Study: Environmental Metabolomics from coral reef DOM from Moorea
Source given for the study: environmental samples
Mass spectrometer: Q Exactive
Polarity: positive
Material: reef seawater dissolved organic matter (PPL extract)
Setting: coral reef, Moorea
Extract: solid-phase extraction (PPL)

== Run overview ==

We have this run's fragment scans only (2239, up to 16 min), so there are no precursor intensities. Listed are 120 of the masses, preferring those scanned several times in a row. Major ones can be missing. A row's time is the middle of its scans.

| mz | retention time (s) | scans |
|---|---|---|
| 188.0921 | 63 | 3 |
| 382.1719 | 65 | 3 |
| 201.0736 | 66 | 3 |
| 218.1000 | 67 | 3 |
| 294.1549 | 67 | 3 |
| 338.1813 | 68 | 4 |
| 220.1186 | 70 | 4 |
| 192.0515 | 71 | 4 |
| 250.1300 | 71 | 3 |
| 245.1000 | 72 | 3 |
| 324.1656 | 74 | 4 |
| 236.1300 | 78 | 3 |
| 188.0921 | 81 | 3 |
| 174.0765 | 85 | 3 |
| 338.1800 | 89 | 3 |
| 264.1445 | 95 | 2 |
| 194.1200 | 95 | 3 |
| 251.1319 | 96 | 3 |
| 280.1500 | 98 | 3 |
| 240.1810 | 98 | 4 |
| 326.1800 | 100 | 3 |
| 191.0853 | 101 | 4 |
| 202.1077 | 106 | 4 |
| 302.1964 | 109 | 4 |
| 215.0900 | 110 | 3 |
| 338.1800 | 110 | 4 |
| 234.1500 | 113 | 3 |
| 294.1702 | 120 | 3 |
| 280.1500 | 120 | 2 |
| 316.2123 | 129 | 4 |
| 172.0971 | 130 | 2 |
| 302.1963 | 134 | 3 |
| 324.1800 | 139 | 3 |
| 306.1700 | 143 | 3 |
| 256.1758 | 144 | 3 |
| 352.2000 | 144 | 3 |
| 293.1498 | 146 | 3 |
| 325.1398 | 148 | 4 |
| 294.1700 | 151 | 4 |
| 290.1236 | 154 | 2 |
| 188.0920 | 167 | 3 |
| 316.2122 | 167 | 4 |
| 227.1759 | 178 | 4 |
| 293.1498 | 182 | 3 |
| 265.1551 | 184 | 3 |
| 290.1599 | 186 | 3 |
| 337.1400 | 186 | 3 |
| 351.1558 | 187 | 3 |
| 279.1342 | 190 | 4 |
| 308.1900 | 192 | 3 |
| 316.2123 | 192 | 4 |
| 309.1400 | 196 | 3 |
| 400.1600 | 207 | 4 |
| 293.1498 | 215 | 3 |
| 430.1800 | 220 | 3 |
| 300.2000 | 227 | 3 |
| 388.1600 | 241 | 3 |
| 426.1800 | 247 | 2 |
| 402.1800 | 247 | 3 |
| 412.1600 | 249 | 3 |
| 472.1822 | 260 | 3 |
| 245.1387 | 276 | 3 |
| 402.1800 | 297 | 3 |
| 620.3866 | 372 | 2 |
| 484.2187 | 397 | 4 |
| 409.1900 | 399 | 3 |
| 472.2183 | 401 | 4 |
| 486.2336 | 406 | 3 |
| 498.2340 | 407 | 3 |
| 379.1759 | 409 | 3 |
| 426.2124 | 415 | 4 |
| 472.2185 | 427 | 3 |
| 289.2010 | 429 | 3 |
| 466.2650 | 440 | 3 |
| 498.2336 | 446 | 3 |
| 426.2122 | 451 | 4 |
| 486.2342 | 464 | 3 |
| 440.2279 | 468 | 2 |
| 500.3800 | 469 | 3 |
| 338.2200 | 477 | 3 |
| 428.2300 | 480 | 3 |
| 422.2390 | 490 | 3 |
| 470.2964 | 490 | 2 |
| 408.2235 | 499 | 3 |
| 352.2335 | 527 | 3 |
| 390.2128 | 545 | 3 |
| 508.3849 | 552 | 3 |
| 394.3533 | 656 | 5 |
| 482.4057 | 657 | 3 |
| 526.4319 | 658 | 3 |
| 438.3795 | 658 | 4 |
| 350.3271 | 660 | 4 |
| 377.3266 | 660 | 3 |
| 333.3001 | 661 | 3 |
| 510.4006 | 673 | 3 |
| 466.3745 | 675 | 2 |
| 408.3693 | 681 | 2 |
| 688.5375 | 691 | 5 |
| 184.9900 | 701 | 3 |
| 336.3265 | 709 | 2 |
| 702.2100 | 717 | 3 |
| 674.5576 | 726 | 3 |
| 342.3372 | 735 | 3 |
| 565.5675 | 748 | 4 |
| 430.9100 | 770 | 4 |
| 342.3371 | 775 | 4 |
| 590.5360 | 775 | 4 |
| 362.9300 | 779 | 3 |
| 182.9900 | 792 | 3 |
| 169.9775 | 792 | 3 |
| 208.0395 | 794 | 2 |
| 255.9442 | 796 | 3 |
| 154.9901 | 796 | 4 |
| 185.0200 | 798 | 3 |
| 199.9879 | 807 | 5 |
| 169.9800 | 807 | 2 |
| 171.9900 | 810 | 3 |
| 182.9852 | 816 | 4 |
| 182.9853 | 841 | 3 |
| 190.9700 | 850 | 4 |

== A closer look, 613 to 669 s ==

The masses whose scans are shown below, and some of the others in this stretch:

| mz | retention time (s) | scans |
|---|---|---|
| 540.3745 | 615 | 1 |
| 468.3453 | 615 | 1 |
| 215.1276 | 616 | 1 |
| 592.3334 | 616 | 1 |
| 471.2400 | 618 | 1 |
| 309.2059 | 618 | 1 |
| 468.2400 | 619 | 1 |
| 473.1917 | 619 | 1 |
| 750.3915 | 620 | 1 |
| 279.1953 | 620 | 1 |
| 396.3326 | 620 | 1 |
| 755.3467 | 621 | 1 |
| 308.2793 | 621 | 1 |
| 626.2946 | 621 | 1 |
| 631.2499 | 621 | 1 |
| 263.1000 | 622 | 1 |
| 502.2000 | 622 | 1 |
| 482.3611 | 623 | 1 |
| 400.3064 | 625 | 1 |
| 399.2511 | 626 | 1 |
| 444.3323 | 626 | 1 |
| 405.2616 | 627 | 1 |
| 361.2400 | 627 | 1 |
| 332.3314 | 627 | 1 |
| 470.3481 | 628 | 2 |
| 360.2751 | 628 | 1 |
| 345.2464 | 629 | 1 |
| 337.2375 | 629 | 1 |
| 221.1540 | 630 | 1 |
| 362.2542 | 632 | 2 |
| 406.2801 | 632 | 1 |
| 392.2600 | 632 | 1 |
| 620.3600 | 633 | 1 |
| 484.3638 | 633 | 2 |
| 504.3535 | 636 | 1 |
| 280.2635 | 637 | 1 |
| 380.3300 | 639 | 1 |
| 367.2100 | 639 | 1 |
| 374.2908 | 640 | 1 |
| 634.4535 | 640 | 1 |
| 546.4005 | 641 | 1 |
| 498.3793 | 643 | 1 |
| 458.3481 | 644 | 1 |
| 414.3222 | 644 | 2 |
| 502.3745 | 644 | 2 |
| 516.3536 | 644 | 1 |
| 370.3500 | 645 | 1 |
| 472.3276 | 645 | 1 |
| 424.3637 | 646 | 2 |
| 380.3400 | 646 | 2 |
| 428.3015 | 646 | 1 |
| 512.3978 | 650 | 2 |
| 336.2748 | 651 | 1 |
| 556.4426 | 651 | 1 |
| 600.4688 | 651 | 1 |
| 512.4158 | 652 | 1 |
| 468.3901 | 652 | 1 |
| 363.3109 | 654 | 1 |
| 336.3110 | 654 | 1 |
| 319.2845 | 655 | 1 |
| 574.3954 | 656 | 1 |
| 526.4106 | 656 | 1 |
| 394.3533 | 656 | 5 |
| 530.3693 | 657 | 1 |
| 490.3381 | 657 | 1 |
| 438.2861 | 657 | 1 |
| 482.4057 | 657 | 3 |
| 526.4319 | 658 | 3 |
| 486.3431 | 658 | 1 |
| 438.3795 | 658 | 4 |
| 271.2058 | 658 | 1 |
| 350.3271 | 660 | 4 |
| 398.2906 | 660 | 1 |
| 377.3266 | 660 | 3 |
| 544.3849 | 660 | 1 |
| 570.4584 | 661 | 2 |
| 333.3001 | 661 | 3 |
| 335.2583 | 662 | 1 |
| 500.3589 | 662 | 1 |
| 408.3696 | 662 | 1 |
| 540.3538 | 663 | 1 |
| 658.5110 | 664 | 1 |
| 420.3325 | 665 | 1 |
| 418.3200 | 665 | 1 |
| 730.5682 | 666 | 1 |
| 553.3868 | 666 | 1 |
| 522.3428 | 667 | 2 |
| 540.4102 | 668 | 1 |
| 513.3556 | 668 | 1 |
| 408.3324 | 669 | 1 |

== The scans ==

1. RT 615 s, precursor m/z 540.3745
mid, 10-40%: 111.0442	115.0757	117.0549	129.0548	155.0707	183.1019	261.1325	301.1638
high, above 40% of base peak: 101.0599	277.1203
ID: Tentatively bis[2-[2-(2-butoxyethoxy)ethoxy]ethyl] hexanedioate, CCCCOCCOCCOCCOC(=O)CCCCC(=O)OCCOCCOCCOCCCC or a related isomer (C26H50O10, [M+NH4]+).
Peak assignments:
183.1019 C10H15O3+
155.0707 C8H11O3+
129.0548 C6H9O3+
117.0549 C5H9O3+
115.0757 C6H11O2+
111.0442 C6H7O2+
101.0599 C5H9O2+
Possible structures for C26H50O10 [M+NH4]+ (probability):
bis[2-[2-(2-butoxyethoxy)ethoxy]ethyl] hexanedioate, CCCCOCCOCCOCCOC(=O)CCCCC(=O)OCCOCCOCCOCCCC 11%
other 89%

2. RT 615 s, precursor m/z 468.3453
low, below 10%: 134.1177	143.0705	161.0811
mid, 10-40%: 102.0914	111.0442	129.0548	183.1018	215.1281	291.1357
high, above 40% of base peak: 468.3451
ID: Fragments with one fitting formula: 161.0811 C7H13O4+, 143.0705 C7H11O3+, 134.1177 C6H16NO2+, 129.0548 C6H9O3+, 111.0442 C6H7O2+, 102.0914 C5H12NO+. Tentative formulas, best first: C23H51NO6P+, score 0.32.

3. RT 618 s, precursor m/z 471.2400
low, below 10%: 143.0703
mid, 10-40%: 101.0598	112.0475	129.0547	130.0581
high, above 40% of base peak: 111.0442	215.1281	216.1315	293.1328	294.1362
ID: Fragments with one fitting formula: 143.0703 C7H11O3+, 129.0547 C6H9O3+, 111.0442 C6H7O2+, 101.0598 C5H9O2+.

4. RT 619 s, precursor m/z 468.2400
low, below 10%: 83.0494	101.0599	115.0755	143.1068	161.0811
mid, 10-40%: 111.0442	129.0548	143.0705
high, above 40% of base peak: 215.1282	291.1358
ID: Fragments with one fitting formula: 161.0811 C7H13O4+, 143.0705 C7H11O3+, 129.0548 C6H9O3+, 115.0755 C6H11O2+, 111.0442 C6H7O2+, 101.0599 C5H9O2+, 83.0494 C5H7O+.

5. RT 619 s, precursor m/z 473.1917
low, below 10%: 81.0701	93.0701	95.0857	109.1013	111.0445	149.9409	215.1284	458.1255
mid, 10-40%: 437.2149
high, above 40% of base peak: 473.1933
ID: Best ion formula, uncertain: C21H35ClNaO8+. This ion alone may not settle the call.
Peak assignments:
473.1933 precursor
437.2149 C21H34NaO8+ (HCl lost)
215.1284 C11H19O4+
111.0445 C6H7O2+
109.1013 C8H13+
95.0857 C7H11+
93.0701 C7H9+
81.0701 C6H9+

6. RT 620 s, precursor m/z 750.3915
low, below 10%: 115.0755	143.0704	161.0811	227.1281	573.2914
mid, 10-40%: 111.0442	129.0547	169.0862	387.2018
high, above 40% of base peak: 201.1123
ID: Ion C35H60NO16+, likely [M+NH4]+ of C35H56O16; structure open. Class: Carboxylic acids and derivatives.
Peak assignments:
573.2914 C28H45O12+
387.2018 C19H31O8+
227.1281 C12H19O4+
201.1123 C10H17O4+
169.0862 C9H13O3+
161.0811 C7H13O4+
143.0704 C7H11O3+
129.0547 C6H9O3+
115.0755 C6H11O2+
111.0442 C6H7O2+

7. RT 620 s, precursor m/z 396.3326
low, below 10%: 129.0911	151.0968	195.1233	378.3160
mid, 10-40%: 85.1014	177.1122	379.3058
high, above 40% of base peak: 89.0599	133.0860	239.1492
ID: Ion C20H46NO6+, likely [M+NH4]+ of C20H42O6; structure open.
Peak assignments:
379.3058 C20H43O6+ (NH3 lost)
239.1492 C10H23O6+
177.1122 C8H17O4+
151.0968 C6H15O4+
133.0860 C6H13O3+
129.0911 C7H13O2+
89.0599 C4H9O2+
85.1014 C6H13+
Possible structures for C20H42O6 [M+NH4]+ (probability):
2-[2-[2-[2-(2-decoxyethoxy)ethoxy]ethoxy]ethoxy]ethanol, CCCCCCCCCCOCCOCCOCCOCCOCCO 52%
CCCCC(C)CCCCOCCOCCOCCOCCOCCO 6%
CCCCCCC(C)CCOCCOCCOCCOCCOCCO 5%
CC(C)CCCCCCCOCCOCCOCCOCCOCCO 4%
CCCCCC(C)CCCOCCOCCOCCOCCOCCO 4%
other 29%

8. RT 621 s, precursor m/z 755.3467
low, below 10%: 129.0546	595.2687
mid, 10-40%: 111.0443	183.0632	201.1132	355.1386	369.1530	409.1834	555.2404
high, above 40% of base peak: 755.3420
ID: Comes out with scan 6, and the two masses fit one molecule, C35H56O16, as [M+NH4]+ there and [M+Na]+ here. Without that clue: Fragments with one fitting formula: 129.0546 C6H9O3+, 111.0443 C6H7O2+.

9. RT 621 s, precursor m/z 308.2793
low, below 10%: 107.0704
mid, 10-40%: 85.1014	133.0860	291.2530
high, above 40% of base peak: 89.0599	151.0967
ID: Tentatively 2-[2-(2-decoxyethoxy)ethoxy]ethanol, CCCCCCCCCCOCCOCCOCCO or a related isomer (C16H34O4, [M+NH4]+).
Peak assignments:
291.2530 C16H35O4+ (NH3 lost)
151.0967 C6H15O4+
107.0704 C4H11O3+
85.1014 C6H13+

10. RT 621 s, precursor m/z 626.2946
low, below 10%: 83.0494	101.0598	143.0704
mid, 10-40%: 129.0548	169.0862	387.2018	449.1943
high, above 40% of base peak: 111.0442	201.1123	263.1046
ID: Best ion formula, uncertain: C28H49ClNO12+.
Peak assignments:
449.1943 C21H34ClO8+
387.2018 C19H31O8+
263.1046 C12H20ClO4+
201.1123 C10H17O4+
169.0862 C9H13O3+
143.0704 C7H11O3+
129.0548 C6H9O3+
111.0442 C6H7O2+
101.0598 C5H9O2+
83.0494 C5H7O+

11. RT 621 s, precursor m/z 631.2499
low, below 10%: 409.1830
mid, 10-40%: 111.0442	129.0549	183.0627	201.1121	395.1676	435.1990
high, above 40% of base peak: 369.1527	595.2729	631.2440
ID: Losses from the precursor: HCl to 595.2729. Fragments with one fitting formula: 129.0549 C6H9O3+, 111.0442 C6H7O2+.

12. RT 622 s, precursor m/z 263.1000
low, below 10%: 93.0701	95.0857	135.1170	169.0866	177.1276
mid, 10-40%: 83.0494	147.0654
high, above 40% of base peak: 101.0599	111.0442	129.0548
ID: Fragments with one fitting formula: 169.0866 C9H13O3+, 147.0654 C6H11O4+, 129.0548 C6H9O3+, 111.0442 C6H7O2+, 101.0599 C5H9O2+, 95.0857 C7H11+, 93.0701 C7H9+, 83.0494 C5H7O+.

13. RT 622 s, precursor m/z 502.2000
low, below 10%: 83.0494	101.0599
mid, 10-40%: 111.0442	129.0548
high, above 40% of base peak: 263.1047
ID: Fragments with one fitting formula: 129.0548 C6H9O3+, 111.0442 C6H7O2+, 101.0599 C5H9O2+. Tentative formulas, best first: C26H33NO7P+, score 0.44.

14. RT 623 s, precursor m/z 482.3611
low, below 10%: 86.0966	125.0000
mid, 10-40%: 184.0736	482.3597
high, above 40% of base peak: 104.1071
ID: Probably LPC O-16:0, C24H52NO6P, as [M+H]+.
Peak assignments:
482.3597 precursor
184.0736 C5H15NO4P+
125.0000 C2H6O4P+
104.1071 C5H14NO+
86.0966 C5H12N+

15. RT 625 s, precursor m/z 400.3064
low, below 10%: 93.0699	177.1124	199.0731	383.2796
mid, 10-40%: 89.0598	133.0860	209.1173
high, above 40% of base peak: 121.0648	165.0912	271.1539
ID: Likely Triton X-45(n=4), CC(C)(C)CC(C)(C)c1ccc(OCCOCCOCCOCCO)cc1 (C22H38O5, [M+NH4]+). Class: Benzene and substituted derivatives.
Peak assignments:
383.2796 C22H39O5+ (NH3 lost)
271.1539 C14H23O5+ (piece *c1ccc(OCCOCCOCCOCCO)cc1)
209.1173 C12H17O3+
165.0912 C10H13O2+
121.0648 C8H9O+
93.0699 C7H9+
Possible structures for C22H38O5 [M+NH4]+ (probability):
Triton X-45(n=4), CC(C)(C)CC(C)(C)c1ccc(OCCOCCOCCOCCO)cc1 78%
other 22%

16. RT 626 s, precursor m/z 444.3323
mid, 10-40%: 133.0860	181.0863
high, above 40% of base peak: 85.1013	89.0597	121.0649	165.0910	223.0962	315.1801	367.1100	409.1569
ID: Best ion formula, uncertain: C24H46NO6+.
Peak assignments:
315.1801 C16H27O6+
223.0962 C12H15O4+
181.0863 C10H13O3+
165.0910 C10H13O2+
121.0649 C8H9O+
85.1013 C6H13+

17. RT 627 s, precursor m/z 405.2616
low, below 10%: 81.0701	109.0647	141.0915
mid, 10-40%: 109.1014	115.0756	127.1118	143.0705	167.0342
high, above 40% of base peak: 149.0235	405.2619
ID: Elutes with scan 15, and together they fit one molecule, C22H38O5, as [M+NH4]+ there and [M+Na]+ here. So this ion is probably C22H38NaO5+.
Peak assignments:
405.2619 precursor
167.0342 C8H7O4+
149.0235 C8H5O3+
143.0705 C7H11O3+
141.0915 C8H13O2+
127.1118 C8H15O+
115.0756 C6H11O2+
109.1014 C8H13+
109.0647 C7H9O+
81.0701 C6H9+

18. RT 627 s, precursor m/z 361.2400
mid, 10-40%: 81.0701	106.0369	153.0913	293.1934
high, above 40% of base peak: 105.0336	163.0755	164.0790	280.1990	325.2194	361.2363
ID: Losses from the precursor: 2 H2O to 325.2194. Fragments with one fitting formula: 81.0701 C6H9+.

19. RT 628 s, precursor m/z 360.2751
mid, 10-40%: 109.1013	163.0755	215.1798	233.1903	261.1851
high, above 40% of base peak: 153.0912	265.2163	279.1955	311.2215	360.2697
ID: Ion C19H38NO5+, likely [M+NH4]+ of C19H34O5; structure open.
Peak assignments:
311.2215 C18H31O4+
279.1955 C17H27O3+
265.2163 C17H29O2+
261.1851 C17H25O2+
233.1903 C16H25O+
215.1798 C16H23+
163.0755 C10H11O2+
153.0912 C9H13O2+
109.1013 C8H13+

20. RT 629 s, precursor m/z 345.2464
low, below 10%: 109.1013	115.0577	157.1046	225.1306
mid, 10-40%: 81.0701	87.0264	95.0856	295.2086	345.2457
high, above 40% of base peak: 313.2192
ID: Losses from the precursor: CH4O to 313.2192. Fragments with one fitting formula: 109.1013 C8H13+, 95.0856 C7H11+, 81.0701 C6H9+. Tentative formulas, best first: C19H37O3S+, score 0.49.

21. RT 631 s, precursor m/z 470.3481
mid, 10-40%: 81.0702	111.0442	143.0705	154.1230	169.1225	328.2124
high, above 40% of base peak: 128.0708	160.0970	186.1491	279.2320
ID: Ion formula C26H48NO6+; adduct and structure open.
Peak assignments:
328.2124 C17H30NO5+
279.2320 C18H31O2+
186.1491 C10H20NO2+
169.1225 C10H17O2+
160.0970 C7H14NO3+
154.1230 C9H16NO+
143.0705 C7H11O3+
128.0708 C6H10NO2+
111.0442 C6H7O2+
81.0702 C6H9+

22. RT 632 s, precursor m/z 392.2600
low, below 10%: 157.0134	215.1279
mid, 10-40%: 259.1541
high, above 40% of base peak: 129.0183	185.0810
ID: Fragments with one fitting formula: 157.0134 C6H5O5+, 129.0183 C5H5O4+.

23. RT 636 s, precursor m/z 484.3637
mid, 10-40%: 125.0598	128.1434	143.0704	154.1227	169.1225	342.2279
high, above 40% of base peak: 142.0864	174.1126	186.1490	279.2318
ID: Ion formula C27H50NO6+; adduct and structure open.
Peak assignments:
342.2279 C18H32NO5+
279.2318 C18H31O2+
186.1490 C10H20NO2+
174.1126 C8H16NO3+
169.1225 C10H17O2+
154.1227 C9H16NO+
143.0704 C7H11O3+
142.0864 C7H12NO2+
128.1434 C8H18N+
125.0598 C7H9O2+

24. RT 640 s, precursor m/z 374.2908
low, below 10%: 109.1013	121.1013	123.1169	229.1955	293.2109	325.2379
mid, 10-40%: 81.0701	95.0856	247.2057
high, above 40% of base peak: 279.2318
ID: Ion formula C20H40NO5+; adduct and structure open.
Peak assignments:
325.2379 C19H33O4+
293.2109 C18H29O3+
279.2318 C18H31O2+
247.2057 C17H27O+
229.1955 C17H25+
123.1169 C9H15+
121.1013 C9H13+
109.1013 C8H13+
95.0856 C7H11+
81.0701 C6H9+

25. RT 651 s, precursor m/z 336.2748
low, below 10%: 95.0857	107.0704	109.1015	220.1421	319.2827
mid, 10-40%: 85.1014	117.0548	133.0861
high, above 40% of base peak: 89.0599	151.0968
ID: Tentative formulas, best first: C17H38NO5+, score 0.71. Under C17H38NO5+: assigned ions: 151.0968 C6H15O4+, 117.0548 C5H9O3+, 109.1015 C8H13+, 107.0704 C4H11O3+, 95.0857 C7H11+, 85.1014 C6H13+.

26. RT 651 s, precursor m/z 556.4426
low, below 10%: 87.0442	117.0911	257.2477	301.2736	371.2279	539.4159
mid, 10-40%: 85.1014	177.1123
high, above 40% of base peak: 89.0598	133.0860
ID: Tentatively Octaethylene glycol monododecyl ether, CCCCCCCCCCCCOCCOCCOCCOCCOCCOCCOCCOCCO or a related isomer (C28H58O9, [M+NH4]+). Class: Organooxygen compounds.
Peak assignments:
539.4159 C28H59O9+ (NH3 lost)
371.2279 C16H35O9+
301.2736 C18H37O3+
257.2477 C16H33O2+
177.1123 C8H17O4+
133.0860 C6H13O3+
117.0911 C6H13O2+
89.0598 C4H9O2+
87.0442 C4H7O2+
85.1014 C6H13+

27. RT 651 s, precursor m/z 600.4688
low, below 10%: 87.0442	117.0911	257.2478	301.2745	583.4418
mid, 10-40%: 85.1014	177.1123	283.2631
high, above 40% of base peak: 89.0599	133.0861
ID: Ion C30H66NO10+, likely [M+NH4]+ of C30H62O10; structure open. Class: Organooxygen compounds.
Peak assignments:
583.4418 C30H63O10+ (NH3 lost)
301.2745 C18H37O3+
283.2631 C18H35O2+
257.2478 C16H33O2+
177.1123 C8H17O4+
133.0861 C6H13O3+
117.0911 C6H13O2+
89.0599 C4H9O2+
87.0442 C4H7O2+
85.1014 C6H13+
Possible structures for C30H62O10 [M+NH4]+ (probability):
CCCCCCCCCCOCC(C)OCC(C)OCCOCCOCCOCCOCCOCCOCCO 51%
Polidocanol, CCCCCCCCCCCCOCCOCCOCCOCCOCCOCCOCCOCCOCCO 3%
other 46%

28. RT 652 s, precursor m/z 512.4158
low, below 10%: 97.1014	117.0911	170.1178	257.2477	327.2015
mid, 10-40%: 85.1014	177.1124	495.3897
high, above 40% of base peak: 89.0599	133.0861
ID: Ion formula C26H58NO8+; adduct and structure open. Class: Organooxygen compounds.
Peak assignments:
495.3897 C26H55O8+ (NH3 lost)
327.2015 C14H31O8+
257.2477 C16H33O2+
177.1124 C8H17O4+
170.1178 C9H16NO2+
133.0861 C6H13O3+
117.0911 C6H13O2+
97.1014 C7H13+
89.0599 C4H9O2+
85.1014 C6H13+

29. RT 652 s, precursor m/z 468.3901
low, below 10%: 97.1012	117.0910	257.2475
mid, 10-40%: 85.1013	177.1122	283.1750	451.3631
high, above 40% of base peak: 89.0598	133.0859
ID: Ion C24H54NO7+, likely [M+NH4]+ of C24H50O7; structure open. Class: Organooxygen compounds.
Peak assignments:
451.3631 C24H51O7+ (NH3 lost)
283.1750 C12H27O7+
257.2475 C16H33O2+
85.1013 C6H13+
Possible structures for C24H50O7 [M+NH4]+ (probability):
Hexaethylene glycol monododecyl ether, CCCCCCCCCCCCOCCOCCOCCOCCOCCOCCO 38%
CCCCCCCCCCC(C)OCCOCCOCCOCCOCCOCCO (in silico) 5%
other 57%

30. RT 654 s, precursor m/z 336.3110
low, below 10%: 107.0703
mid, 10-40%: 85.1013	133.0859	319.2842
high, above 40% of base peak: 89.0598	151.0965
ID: Likely Triethylene Glycol Monododecyl Ether, CCCCCCCCCCCCOCCOCCOCCO or a close isomer (C18H38O4, [M+NH4]+).
Peak assignments:
319.2842 C18H39O4+ (NH3 lost)
151.0965 C6H15O4+
107.0703 C4H11O3+
85.1013 C6H13+

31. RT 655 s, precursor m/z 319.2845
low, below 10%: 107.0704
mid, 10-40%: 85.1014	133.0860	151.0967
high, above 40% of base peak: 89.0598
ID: Appears at about the same time as scan 30, and the two masses fit one molecule, C18H38O4, as [M+NH4]+ there and [M+H]+ here. Neutral formula C18H38O4 ([M+H]+); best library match Triethylene Glycol Monododecyl Ether, SMILES CCCCCCCCCCCCOCCOCCOCCO. Branching and double-bond position are not determined by this spectrum.
Peak assignments:
151.0967 C6H15O4+
107.0704 C4H11O3+
85.1014 C6H13+

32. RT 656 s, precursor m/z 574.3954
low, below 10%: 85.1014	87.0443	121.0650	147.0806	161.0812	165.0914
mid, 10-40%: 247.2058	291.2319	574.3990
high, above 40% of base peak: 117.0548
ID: Tentatively CCCCCCCCCc1ccc(OCCOCCOCCOCCOCCOCCOCC(=O)OC)cc1 or a related isomer (C30H52O9, [M+NH4]+).
Peak assignments:
574.3990 precursor
291.2319 C19H31O2+
247.2058 C17H27O+
165.0914 C10H13O2+
161.0812 C7H13O4+
147.0806 C10H11O+
121.0650 C8H9O+
117.0548 C5H9O3+
87.0443 C4H7O2+
85.1014 C6H13+
Possible structures for C30H52O9 [M+NH4]+ (probability):
CCCCCCCCCc1ccc(OCCOCCOCCOCCOCCOCCOCC(=O)OC)cc1 41%
CCCCCCCCCc1ccc(OCCOCCOCCOCCOCCOCCOCCC(=O)O)cc1 19%
other 40%

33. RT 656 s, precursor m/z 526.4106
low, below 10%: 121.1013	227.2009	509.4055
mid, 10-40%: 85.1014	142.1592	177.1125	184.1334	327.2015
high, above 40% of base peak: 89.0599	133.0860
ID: Best ion formula, uncertain: C30H56NO6+.
Peak assignments:
227.2009 C14H27O2+
184.1334 C10H18NO2+
142.1592 C9H20N+
121.1013 C9H13+
85.1014 C6H13+

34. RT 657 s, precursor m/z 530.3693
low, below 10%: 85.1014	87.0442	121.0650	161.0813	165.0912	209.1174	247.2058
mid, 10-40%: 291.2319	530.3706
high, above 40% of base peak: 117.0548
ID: Tentatively CCCCCCCCCc1ccc(OCCOCCOCCOCCOCCOCC(=O)OC)cc1 or a related isomer (C28H48O8, [M+NH4]+).
Peak assignments:
530.3706 precursor
291.2319 C19H31O2+
247.2058 C17H27O+
209.1174 C12H17O3+
165.0912 C10H13O2+
161.0813 C7H13O4+
121.0650 C8H9O+
117.0548 C5H9O3+
87.0442 C4H7O2+
85.1014 C6H13+
Possible structures for C28H48O8 [M+NH4]+ (probability):
CCCCCCCCCc1ccc(OCCOCCOCCOCCOCCOCC(=O)OC)cc1 27%
CCCCCCC(C)(C)c1ccc(OCCOCCOCCOCCOCCOCC(=O)OC)cc1 (in silico) 9%
other 64%

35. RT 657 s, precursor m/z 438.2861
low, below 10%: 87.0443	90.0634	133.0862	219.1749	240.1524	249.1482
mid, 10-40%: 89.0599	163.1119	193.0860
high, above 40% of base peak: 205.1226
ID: Ion C24H40NO6+, likely [M+NH4]+ of C24H36O6; structure open. A better scan would help confirm this.
Peak assignments:
249.1482 C15H21O3+
219.1749 C15H23O+
205.1226 C13H17O2+
193.0860 C11H13O3+
163.1119 C11H15O+
87.0443 C4H7O2+

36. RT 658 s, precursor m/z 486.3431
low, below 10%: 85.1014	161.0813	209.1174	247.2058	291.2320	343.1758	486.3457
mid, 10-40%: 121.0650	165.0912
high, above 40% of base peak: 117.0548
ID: Tentatively CCCCCCCCCc1ccc(OCCOCCOCCOCCOCC(=O)OC)cc1 or a related isomer (C26H44O7, [M+NH4]+).
Peak assignments:
486.3457 precursor
343.1758 C17H27O7+
291.2320 C19H31O2+
247.2058 C17H27O+
209.1174 C12H17O3+
165.0912 C10H13O2+
161.0813 C7H13O4+
121.0650 C8H9O+
117.0548 C5H9O3+
85.1014 C6H13+

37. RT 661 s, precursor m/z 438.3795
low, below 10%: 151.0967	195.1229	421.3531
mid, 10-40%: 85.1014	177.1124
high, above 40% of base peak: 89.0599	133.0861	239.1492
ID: Ion C23H52NO6+, likely [M+NH4]+ of C23H48O6; structure open. Class: Organooxygen compounds.
Peak assignments:
421.3531 C23H49O6+ (NH3 lost)
239.1492 C10H23O6+
195.1229 C8H19O5+
151.0967 C6H15O4+
85.1014 C6H13+

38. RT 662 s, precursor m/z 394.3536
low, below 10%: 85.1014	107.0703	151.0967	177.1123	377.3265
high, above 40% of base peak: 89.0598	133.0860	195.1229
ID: Ion C21H48NO5+, likely [M+NH4]+ of C21H44O5; structure open. Class: Organooxygen compounds.
Peak assignments:
377.3265 C21H45O5+ (NH3 lost)
195.1229 C8H19O5+
151.0967 C6H15O4+
107.0703 C4H11O3+
85.1014 C6H13+
Possible structures for C21H44O5 [M+NH4]+ (probability):
2-[2-[2-(2-tridecoxyethoxy)ethoxy]ethoxy]ethanol, CCCCCCCCCCCCCOCCOCCOCCOCCO 13%
2-[2-[2-(2-tridecan-7-yloxyethoxy)ethoxy]ethoxy]ethanol, CCCCCCC(CCCCCC)OCCOCCOCCOCCO 6%
CCCCCCCCCCCC(C)OCCOCCOCCOCCO (in silico) 4%
other 77%

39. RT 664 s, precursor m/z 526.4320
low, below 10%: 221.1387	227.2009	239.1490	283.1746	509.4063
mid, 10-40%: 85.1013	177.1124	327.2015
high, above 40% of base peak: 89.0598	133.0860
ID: Ion C27H60NO8+, likely [M+NH4]+ of C27H56O8; structure open. Class: Organooxygen compounds.
Peak assignments:
509.4063 C27H57O8+ (NH3 lost)
327.2015 C14H31O8+
283.1746 C12H27O7+
239.1490 C10H23O6+
227.2009 C14H27O2+
85.1013 C6H13+
Possible structures for C27H56O8 [M+NH4]+ (probability):
CCCCCCCCCCCCCOCCOCCOCCOCCOCCOCCOCCO 19%
CCCCCCCCCCCC(C)OCCOCCOCCOCCOCCOCCOCCO (in silico) 10%
other 71%

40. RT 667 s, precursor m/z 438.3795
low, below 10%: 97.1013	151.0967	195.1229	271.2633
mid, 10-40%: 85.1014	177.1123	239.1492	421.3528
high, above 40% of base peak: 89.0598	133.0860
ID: Ion C23H52NO6+, likely [M+NH4]+ of C23H48O6; structure open. Class: Organooxygen compounds.
Peak assignments:
421.3528 C23H49O6+ (NH3 lost)
239.1492 C10H23O6+
151.0967 C6H15O4+
85.1014 C6H13+

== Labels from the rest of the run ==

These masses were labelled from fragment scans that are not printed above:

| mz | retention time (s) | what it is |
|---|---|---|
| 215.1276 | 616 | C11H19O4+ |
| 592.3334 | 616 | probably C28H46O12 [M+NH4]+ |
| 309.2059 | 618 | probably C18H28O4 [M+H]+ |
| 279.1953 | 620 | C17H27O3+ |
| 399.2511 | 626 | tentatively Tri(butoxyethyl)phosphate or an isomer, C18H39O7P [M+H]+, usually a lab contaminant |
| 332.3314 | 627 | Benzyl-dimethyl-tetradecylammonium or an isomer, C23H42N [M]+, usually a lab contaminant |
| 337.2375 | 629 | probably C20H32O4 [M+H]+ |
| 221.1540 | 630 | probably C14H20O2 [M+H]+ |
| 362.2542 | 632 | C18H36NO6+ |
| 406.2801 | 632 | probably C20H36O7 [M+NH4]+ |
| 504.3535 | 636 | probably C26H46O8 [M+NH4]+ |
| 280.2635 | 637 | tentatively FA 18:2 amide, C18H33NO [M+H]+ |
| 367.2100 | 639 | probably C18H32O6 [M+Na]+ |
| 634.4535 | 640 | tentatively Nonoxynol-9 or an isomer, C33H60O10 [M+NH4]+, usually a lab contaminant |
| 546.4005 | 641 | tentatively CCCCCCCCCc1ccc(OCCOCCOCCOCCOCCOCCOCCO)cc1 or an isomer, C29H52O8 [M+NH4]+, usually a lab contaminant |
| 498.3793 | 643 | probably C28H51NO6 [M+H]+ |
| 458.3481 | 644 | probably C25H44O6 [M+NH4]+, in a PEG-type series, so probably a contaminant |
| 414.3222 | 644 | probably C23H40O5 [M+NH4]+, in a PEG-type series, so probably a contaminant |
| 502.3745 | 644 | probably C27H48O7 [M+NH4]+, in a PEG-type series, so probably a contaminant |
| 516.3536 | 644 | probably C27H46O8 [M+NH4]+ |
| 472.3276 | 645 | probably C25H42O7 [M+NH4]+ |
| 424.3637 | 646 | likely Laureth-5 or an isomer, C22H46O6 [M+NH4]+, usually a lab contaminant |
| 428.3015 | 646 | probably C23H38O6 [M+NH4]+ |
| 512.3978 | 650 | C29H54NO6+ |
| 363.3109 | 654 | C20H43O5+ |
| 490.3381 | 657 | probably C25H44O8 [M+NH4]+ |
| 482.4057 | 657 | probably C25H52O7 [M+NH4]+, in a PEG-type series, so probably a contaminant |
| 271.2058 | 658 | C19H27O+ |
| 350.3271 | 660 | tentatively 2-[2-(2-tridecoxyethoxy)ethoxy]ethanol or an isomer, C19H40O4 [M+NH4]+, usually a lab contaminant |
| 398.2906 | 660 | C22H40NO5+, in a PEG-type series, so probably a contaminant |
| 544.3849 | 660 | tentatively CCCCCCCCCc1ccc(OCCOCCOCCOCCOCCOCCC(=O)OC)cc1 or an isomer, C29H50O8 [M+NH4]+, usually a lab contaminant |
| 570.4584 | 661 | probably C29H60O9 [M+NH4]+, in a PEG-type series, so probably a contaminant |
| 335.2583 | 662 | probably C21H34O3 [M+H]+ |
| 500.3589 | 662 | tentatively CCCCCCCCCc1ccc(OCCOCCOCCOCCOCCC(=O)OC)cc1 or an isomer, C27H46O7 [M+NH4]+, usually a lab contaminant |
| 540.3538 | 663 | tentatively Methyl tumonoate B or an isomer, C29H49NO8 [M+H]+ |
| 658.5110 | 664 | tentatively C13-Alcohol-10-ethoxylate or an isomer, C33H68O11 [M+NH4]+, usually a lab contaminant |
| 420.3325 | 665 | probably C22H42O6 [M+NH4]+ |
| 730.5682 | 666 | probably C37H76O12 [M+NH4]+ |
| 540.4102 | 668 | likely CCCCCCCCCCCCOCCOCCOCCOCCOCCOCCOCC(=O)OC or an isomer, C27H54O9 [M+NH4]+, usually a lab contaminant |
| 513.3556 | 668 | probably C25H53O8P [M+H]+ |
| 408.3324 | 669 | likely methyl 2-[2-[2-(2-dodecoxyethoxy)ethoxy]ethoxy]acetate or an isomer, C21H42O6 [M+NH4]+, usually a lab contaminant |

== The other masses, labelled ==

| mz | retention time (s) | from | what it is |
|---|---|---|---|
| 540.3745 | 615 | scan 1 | tentatively bis[2-[2-(2-butoxyethoxy)ethoxy]ethyl] hexanedioate or an isomer, C26H50O10 [M+NH4]+, usually a lab contaminant |
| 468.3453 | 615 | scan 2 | no label |
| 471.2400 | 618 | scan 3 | no label |
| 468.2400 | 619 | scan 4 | no label |
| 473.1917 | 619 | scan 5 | tentatively C21H35ClNaO8+ |
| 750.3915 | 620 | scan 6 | probably C35H56O16 [M+NH4]+ |
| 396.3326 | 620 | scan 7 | probably C20H42O6 [M+NH4]+ |
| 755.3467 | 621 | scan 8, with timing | probably [M+Na]+ of the molecule that gives 750.3915 (C35H56O16) |
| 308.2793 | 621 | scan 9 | tentatively 2-[2-(2-decoxyethoxy)ethoxy]ethanol or an isomer, C16H34O4 [M+NH4]+, usually a lab contaminant |
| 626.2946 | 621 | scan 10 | tentatively C28H49ClNO12+ |
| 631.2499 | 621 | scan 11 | no label |
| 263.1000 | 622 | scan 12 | no label |
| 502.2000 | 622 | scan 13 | no label |
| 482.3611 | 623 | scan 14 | likely LPC O-16:0, C24H52NO6P [M+H]+ |
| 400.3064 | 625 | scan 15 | likely Triton X-45(n=4), C22H38O5 [M+NH4]+, usually a lab contaminant |
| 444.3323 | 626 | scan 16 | tentatively C24H46NO6+ |
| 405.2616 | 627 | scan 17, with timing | probably [M+Na]+ of the molecule that gives 400.3064 (likely Triton X-45(n=4)), usually a lab contaminant |
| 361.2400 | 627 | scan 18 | no label |
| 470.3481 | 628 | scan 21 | C26H48NO6+ |
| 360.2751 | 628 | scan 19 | probably C19H34O5 [M+NH4]+ |
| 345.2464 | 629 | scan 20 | no label |
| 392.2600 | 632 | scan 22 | no label |
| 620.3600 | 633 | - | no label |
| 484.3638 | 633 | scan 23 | C27H50NO6+ |
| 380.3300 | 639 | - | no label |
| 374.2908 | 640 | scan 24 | C20H40NO5+ |
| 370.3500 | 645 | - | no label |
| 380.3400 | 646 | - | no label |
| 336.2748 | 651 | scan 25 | no label |
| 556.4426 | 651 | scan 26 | tentatively Octaethylene glycol monododecyl ether or an isomer, C28H58O9 [M+NH4]+, usually a lab contaminant |
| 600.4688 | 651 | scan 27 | probably C30H62O10 [M+NH4]+, in a PEG-type series, so probably a contaminant |
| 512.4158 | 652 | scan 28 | C26H58NO8+, in a PEG-type series, so probably a contaminant |
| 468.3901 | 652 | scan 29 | probably C24H50O7 [M+NH4]+, in a PEG-type series, so probably a contaminant |
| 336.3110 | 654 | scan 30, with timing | probably [M+NH4]+ of the molecule that gives 319.2845 (putatively Triethylene Glycol Monododecyl Ether or an isomer), usually a lab contaminant |
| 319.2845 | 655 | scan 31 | putatively Triethylene Glycol Monododecyl Ether or an isomer, C18H38O4 [M+H]+, usually a lab contaminant |
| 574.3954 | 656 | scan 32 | tentatively CCCCCCCCCc1ccc(OCCOCCOCCOCCOCCOCCOCC(=O)OC)cc1 or an isomer, C30H52O9 [M+NH4]+, usually a lab contaminant |
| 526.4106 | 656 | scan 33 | tentatively C30H56NO6+ |
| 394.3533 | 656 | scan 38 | probably C21H44O5 [M+NH4]+, in a PEG-type series, so probably a contaminant |
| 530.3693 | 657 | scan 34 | tentatively CCCCCCCCCc1ccc(OCCOCCOCCOCCOCCOCC(=O)OC)cc1 or an isomer, C28H48O8 [M+NH4]+, usually a lab contaminant |
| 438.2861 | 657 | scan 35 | probably C24H36O6 [M+NH4]+ |
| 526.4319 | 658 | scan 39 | probably C27H56O8 [M+NH4]+, in a PEG-type series, so probably a contaminant |
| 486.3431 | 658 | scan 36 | tentatively CCCCCCCCCc1ccc(OCCOCCOCCOCCOCC(=O)OC)cc1 or an isomer, C26H44O7 [M+NH4]+, usually a lab contaminant |
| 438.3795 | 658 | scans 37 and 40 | probably C23H48O6 [M+NH4]+, in a PEG-type series, so probably a contaminant |
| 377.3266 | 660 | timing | probably [M+H]+ of the molecule that gives 394.3533 (C21H44O5), in a PEG-type series, so probably a contaminant |
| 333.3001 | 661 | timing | probably [M+H]+ of the molecule that gives 350.3271 (tentatively 2-[2-(2-tridecoxyethoxy)ethoxy]ethanol or an isomer), usually a lab contaminant |
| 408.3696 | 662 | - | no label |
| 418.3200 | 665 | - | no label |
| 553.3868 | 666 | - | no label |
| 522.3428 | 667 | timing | probably [M+H-H2O]+ of the molecule that gives 540.3538 (tentatively Methyl tumonoate B or an isomer) |

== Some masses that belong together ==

- At 620 s, 2 masses probably come from one molecule, C35H56O16: 750.3915 [M+NH4]+ and 755.3467 [M+Na]+.
- At 625 s, 2 masses probably come from one molecule, likely Triton X-45(n=4) (C22H38O5), usually a lab contaminant: 400.3064 [M+NH4]+ and 405.2616 [M+Na]+.
- At 655 s, 2 masses probably come from one molecule, putatively Triethylene Glycol Monododecyl Ether or an isomer (C18H38O4), usually a lab contaminant: 319.2845 [M+H]+ and 336.3110 [M+NH4]+.
- At 656 s, 2 masses probably come from one molecule, C21H44O5, in a PEG-type series, so probably a contaminant: 394.3533 [M+NH4]+ and 377.3266 [M+H]+.
- At 660 s, 2 masses probably come from one molecule, tentatively 2-[2-(2-tridecoxyethoxy)ethoxy]ethanol or an isomer (C19H40O4), usually a lab contaminant: 350.3271 [M+NH4]+ and 333.3001 [M+H]+.
- At 663 s, 2 masses probably come from one molecule, tentatively Methyl tumonoate B or an isomer (C29H49NO8): 540.3538 [M+H]+ and 522.3428 [M+H-H2O]+.